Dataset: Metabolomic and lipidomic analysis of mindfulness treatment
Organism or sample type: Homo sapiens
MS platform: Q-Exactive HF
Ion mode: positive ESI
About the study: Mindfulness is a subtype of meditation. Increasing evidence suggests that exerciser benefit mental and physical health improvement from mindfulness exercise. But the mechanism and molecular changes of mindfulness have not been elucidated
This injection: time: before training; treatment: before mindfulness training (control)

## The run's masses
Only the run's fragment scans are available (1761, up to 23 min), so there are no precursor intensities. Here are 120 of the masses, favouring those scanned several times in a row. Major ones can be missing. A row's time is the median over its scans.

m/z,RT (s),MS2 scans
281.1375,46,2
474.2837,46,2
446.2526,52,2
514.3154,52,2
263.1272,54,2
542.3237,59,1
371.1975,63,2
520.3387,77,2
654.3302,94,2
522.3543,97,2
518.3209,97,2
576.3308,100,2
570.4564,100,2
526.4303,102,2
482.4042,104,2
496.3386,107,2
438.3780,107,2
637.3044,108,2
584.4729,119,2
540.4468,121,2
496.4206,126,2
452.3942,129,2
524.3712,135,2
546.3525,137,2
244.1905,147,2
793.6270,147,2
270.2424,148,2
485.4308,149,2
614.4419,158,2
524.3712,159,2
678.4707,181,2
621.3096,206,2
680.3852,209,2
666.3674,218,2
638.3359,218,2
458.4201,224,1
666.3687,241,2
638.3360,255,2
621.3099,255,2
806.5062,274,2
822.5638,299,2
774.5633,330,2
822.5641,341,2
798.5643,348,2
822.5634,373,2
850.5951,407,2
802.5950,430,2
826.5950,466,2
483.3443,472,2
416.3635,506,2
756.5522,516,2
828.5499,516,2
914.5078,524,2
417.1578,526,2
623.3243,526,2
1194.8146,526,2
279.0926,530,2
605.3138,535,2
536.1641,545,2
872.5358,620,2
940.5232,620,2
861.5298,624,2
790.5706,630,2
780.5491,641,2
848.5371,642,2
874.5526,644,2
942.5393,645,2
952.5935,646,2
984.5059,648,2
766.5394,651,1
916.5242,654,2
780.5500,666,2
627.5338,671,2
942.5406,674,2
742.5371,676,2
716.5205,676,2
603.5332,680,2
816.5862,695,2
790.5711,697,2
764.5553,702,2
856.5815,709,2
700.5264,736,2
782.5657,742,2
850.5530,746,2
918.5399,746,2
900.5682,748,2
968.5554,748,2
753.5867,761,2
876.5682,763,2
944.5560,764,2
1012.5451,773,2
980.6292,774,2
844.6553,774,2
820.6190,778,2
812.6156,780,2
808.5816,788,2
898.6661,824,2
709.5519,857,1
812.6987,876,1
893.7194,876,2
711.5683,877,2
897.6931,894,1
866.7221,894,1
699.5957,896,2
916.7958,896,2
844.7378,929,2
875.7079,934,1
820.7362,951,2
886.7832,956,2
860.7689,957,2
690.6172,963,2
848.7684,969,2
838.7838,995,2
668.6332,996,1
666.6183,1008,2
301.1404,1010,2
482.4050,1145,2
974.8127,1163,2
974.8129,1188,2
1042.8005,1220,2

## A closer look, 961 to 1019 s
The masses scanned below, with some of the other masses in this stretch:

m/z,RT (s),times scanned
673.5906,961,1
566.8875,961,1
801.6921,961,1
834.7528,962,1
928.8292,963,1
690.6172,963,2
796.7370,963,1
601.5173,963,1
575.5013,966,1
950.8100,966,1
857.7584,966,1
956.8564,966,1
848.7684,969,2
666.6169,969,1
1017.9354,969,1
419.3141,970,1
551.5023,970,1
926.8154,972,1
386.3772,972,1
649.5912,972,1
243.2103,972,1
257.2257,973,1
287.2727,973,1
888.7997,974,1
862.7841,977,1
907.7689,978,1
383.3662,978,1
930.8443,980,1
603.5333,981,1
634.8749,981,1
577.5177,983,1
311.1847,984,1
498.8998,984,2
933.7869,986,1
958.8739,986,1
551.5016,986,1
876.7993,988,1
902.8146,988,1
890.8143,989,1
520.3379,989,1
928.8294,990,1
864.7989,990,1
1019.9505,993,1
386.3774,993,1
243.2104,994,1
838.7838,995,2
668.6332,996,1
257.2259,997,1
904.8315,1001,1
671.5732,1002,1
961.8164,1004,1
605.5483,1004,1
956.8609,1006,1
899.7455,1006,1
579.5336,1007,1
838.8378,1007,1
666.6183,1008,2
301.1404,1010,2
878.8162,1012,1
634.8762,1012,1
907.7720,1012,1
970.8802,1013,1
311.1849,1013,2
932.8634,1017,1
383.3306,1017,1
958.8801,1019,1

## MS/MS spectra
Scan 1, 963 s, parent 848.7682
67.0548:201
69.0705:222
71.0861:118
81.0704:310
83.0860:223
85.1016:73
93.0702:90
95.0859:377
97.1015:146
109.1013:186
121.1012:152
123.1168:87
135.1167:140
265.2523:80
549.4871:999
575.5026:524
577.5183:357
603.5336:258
Peaks explained: 575.5026 C37H67O4+, 549.4871 C35H65O4+, 95.0859 C7H11+. [M+NH4]+ of TG 50:2, C53H98O6 (rule-based lipid annotation).

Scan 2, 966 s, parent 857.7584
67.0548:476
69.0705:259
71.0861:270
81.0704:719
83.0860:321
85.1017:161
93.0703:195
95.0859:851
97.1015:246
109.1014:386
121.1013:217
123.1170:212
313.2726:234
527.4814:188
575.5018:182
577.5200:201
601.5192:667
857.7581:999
C55H101O6+; most likely C55H100O6 as [M+H]+. No structure assigned.

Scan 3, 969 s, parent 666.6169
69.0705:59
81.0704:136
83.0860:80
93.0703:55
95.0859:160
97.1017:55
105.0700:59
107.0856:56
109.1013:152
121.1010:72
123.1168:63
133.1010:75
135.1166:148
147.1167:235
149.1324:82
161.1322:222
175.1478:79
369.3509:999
cholesteryl ester; CE 18:2; C45H76O2; [M+NH4]+.

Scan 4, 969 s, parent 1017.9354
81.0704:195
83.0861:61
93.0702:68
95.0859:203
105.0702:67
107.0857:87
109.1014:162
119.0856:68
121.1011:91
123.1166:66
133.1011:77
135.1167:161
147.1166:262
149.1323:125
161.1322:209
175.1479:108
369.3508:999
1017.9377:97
By mass alone: 161.1322 C12H17+, 147.1166 C11H15+, 109.1014 C8H13+, 95.0859 C7H11+, 81.0704 C6H9+.

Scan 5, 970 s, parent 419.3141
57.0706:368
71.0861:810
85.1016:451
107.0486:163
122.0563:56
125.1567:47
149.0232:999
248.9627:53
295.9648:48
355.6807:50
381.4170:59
Tentative formulas, best first: C26H43O4+, score 0.87. If right, neutral C26H42O4, [M+H]+. Assuming C26H43O4+: fragment formulas: 149.0232 C8H5O3+, 71.0861 C5H11+. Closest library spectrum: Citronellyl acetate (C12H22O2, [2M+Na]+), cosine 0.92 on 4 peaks; too weak to name it.

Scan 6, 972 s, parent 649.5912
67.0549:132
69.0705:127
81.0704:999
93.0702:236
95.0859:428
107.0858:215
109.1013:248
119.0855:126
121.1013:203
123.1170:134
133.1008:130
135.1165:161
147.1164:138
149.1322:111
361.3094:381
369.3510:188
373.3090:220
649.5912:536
Comes out with scan 3, and together they fit one molecule, C45H76O2, as [M+NH4]+ there and [M+H]+ here. Assigned product ions: 361.3094 C24H41O2+, 95.0859 C7H11+, 81.0704 C6H9+. Tentatively the lipid CE 18:2 (C45H76O2, [M+H]+).

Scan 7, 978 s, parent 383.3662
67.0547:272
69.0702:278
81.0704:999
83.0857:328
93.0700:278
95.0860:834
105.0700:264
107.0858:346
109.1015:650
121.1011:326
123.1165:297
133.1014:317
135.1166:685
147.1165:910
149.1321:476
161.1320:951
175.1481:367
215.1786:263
By mass alone: 147.1165 C11H15+, 135.1166 C10H15+, 109.1015 C8H13+, 95.0860 C7H11+, 81.0704 C6H9+.

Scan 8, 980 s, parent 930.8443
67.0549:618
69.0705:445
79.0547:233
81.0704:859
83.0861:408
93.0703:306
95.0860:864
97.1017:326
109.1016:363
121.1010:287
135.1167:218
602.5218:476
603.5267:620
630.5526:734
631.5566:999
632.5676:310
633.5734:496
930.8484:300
Assigned product ions: 95.0860 C7H11+, 81.0704 C6H9+, 69.0705 C5H9+, 67.0549 C5H7+. Ion formula probably C59H112NO6+.

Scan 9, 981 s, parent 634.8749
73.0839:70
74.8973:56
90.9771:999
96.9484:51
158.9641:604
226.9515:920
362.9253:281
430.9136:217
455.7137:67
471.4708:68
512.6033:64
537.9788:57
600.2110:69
Likely salt cluster ion.

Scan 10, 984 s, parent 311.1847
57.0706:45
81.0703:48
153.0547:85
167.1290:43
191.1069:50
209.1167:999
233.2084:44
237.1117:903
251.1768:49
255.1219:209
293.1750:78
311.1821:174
Fragments: 293.1750 C17H25O4+, 237.1117 C13H17O4+, 209.1167 C12H17O3+, 191.1069 C12H15O2+, 153.0547 C8H9O3+, 81.0703 C6H9+. C17H27O5+; most likely C17H26O5 as [M+H]+. No structure assigned.

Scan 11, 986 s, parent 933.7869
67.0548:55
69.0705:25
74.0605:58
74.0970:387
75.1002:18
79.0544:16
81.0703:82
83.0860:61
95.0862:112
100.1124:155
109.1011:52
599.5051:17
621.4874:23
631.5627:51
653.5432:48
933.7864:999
Ion formula C59H106NaO6+; adduct and structure open. This ion alone may not settle the call.

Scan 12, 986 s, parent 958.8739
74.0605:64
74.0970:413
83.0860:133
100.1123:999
By mass alone: 100.1123 C6H14N+, 83.0860 C6H11+, 74.0970 C4H12N+, 74.0605 C3H8NO+.

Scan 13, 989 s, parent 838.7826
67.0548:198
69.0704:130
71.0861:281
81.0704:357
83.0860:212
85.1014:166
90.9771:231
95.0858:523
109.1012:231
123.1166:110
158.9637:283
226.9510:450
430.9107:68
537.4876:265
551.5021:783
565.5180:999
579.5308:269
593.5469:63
Peaks explained: 565.5180 C36H69O4+, 95.0858 C7H11+. [M+NH4]+ of TG 49:0, C52H100O6 (rule-based lipid annotation).

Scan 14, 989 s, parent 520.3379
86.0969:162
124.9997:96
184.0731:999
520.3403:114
Fragment formulas: 184.0731 C5H15NO4P+, 124.9997 C2H6O4P+, 86.0969 C5H12N+. Likely the lipid LPC 18:2 (C26H50NO7P, [M+H]+).

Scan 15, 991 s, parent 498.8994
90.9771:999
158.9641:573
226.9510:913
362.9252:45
Likely salt cluster ion.

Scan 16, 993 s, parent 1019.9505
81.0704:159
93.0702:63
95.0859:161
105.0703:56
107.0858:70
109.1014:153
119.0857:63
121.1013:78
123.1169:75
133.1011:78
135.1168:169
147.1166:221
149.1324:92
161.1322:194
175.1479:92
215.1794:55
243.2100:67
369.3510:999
By mass alone: 161.1322 C12H17+, 147.1166 C11H15+, 135.1168 C10H15+, 95.0859 C7H11+, 81.0704 C6H9+.

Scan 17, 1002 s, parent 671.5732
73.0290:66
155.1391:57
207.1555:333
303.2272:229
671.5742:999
Ion formula C45H76NaO2+; adduct and structure open. A better scan would help confirm this.

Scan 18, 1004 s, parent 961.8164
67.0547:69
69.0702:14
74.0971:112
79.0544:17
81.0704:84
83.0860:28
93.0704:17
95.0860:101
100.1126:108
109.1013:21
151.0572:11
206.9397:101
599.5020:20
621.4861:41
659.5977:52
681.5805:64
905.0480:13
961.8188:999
Ion formula C61H110NaO6+; adduct and structure open. This ion alone may not settle the call.

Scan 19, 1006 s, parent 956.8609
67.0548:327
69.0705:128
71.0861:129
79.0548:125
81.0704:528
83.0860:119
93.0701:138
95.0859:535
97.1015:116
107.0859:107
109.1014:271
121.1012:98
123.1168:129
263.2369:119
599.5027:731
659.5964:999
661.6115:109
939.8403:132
Assigned product ions: 659.5964 C43H79O4+, 599.5027 C39H67O4+, 95.0859 C7H11+. triacylglycerol; TG 58:4; C61H110O6; [M+NH4]+.

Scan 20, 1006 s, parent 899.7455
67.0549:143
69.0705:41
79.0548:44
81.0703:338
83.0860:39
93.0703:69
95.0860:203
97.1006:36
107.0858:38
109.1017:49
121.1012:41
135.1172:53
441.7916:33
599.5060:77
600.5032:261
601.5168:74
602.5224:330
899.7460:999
Ion formula probably C55H104KO6+.

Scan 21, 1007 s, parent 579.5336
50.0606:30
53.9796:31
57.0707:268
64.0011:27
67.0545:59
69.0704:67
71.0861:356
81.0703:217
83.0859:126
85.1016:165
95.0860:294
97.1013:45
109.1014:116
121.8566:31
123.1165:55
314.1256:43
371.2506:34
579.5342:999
Assigned product ions: 95.0860 C7H11+, 71.0861 C5H11+. C37H71O4+; most likely C37H72O5 as [M+H-H2O]+. No structure assigned.

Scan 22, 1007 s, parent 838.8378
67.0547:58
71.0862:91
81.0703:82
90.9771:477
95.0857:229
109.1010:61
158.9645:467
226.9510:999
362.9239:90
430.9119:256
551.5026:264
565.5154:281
Likely salt cluster ion.

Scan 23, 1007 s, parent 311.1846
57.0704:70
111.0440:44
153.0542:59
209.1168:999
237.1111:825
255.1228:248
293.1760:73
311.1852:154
Precursor loses C4H8 to 255.1228. Assigned ions: 293.1760 C17H25O4+, 255.1228 C13H19O5+, 209.1168 C12H17O3+, 153.0542 C8H9O3+, 111.0440 C6H7O2+, 57.0704 C4H9+. C17H27O5+; most likely C17H26O5 as [M+H]+. No structure assigned.

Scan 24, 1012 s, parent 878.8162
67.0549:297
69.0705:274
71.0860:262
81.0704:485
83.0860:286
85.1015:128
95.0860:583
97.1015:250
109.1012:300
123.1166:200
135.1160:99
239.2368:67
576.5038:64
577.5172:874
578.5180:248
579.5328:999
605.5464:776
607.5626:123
Peaks explained: 109.1012 C8H13+, 95.0860 C7H11+, 81.0704 C6H9+, 67.0549 C5H7+. Ion formula C55H108NO6+; adduct and structure open. Class: Glycerolipids.

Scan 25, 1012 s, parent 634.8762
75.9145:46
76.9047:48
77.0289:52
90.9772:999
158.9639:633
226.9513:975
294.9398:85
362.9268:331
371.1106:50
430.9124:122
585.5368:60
Likely salt cluster ion.

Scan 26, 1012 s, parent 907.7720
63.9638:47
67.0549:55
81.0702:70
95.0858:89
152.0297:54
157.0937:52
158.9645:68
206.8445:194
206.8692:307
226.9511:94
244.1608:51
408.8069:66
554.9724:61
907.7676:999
By mass alone: 95.0858 C7H11+, 81.0702 C6H9+, 67.0549 C5H7+.

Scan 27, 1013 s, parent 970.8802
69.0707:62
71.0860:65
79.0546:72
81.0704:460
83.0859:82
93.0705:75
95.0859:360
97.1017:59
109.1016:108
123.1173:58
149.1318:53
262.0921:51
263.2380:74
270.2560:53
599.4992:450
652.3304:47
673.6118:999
Assigned ions: 673.6118 C44H81O4+, 109.1016 C8H13+, 95.0859 C7H11+, 93.0705 C7H9+. [M+NH4]+ of C62H112O6. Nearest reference: TG 59:4; the fit is partial.

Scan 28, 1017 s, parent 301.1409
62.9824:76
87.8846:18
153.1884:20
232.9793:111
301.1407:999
Ion formula probably C16H22NaO4+.

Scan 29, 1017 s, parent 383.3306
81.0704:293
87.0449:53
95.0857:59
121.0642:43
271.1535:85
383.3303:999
Ion formula probably C27H43O+. Class: Steroids and steroid derivatives.

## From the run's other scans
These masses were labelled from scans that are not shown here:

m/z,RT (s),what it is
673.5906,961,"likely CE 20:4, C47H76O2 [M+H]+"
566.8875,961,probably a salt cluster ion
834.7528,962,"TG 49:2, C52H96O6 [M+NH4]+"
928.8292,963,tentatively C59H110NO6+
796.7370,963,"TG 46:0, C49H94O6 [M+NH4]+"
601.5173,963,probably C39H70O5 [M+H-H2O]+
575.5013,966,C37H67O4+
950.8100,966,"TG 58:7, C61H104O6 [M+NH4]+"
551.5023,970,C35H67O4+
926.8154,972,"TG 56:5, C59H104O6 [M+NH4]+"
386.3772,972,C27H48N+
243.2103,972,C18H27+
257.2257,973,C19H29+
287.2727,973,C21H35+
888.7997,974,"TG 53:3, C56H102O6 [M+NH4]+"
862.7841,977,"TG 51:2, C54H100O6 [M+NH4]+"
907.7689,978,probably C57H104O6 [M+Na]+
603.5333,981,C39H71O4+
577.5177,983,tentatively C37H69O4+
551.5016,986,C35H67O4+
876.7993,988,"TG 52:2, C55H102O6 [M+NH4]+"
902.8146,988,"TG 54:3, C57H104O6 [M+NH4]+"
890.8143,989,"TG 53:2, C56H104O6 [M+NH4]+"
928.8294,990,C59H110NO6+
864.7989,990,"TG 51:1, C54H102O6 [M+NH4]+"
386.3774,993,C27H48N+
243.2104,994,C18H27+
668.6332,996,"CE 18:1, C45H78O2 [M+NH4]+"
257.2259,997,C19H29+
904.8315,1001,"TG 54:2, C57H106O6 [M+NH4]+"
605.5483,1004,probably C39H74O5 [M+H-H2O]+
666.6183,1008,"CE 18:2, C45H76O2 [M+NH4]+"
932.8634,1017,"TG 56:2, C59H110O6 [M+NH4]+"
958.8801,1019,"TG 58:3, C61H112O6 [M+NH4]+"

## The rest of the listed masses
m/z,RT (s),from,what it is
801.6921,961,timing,probably [M+Na]+ of the molecule that gives 796.7370 (TG 46:0)
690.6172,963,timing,probably [M+NH4]+ of the molecule that gives 673.5906 (likely CE 20:4)
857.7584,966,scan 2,probably C55H100O6 [M+H]+
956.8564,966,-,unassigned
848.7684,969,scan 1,"TG 50:2, C53H98O6 [M+NH4]+"
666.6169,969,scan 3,"CE 18:2, C45H76O2 [M+NH4]+"
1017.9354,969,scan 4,unassigned
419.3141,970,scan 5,unassigned
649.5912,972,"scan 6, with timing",probably [M+H]+ of the molecule that gives 666.6169 (CE 18:2)
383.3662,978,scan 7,unassigned
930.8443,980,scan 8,tentatively C59H112NO6+
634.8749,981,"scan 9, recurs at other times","probably a salt cluster ion (perhaps background, or a peak's tail)"
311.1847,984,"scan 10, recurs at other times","probably C17H26O5 [M+H]+ (perhaps background, or a peak's tail)"
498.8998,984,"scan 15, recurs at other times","probably a salt cluster ion (perhaps background, or a peak's tail)"
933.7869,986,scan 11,probably C59H106NaO6+
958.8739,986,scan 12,unassigned
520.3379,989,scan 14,"likely LPC 18:2, C26H50NO7P [M+H]+"
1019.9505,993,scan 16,unassigned
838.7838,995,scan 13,"TG 49:0, C52H100O6 [M+NH4]+"
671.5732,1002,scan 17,probably C45H76NaO2+
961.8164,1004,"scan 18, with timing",probably [M+Na]+ of the molecule that gives 956.8609 (TG 58:4)
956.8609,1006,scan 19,"TG 58:4, C61H110O6 [M+NH4]+"
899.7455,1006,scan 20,tentatively C55H104KO6+
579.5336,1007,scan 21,probably C37H72O5 [M+H-H2O]+
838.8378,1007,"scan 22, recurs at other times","probably a salt cluster ion (perhaps background, or a peak's tail)"
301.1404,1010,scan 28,tentatively C16H22NaO4+
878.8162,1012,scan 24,C55H108NO6+
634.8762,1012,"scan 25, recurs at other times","probably a salt cluster ion (perhaps background, or a peak's tail)"
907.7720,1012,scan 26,unassigned
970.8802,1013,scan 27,"tentatively TG 59:4 or an isomer, C62H112O6 [M+NH4]+"
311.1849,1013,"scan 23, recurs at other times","probably C17H26O5 [M+H]+ (perhaps background, or a peak's tail)"
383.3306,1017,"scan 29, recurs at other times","tentatively C27H43O+ (perhaps background, or a peak's tail)"

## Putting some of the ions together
- At 961 s, 2 masses probably come from one molecule, likely CE 20:4 (C47H76O2): 673.5906 [M+H]+ and 690.6172 [M+NH4]+.
- At 963 s, 2 masses probably come from one molecule, TG 46:0 (C49H94O6): 796.7370 [M+NH4]+ and 801.6921 [M+Na]+.
- At 969 s, 2 masses probably come from one molecule, CE 18:2 (C45H76O2): 666.6169 [M+NH4]+ and 649.5912 [M+H]+.
- At 1006 s, 2 masses probably come from one molecule, TG 58:4 (C61H110O6): 956.8609 [M+NH4]+ and 961.8164 [M+Na]+.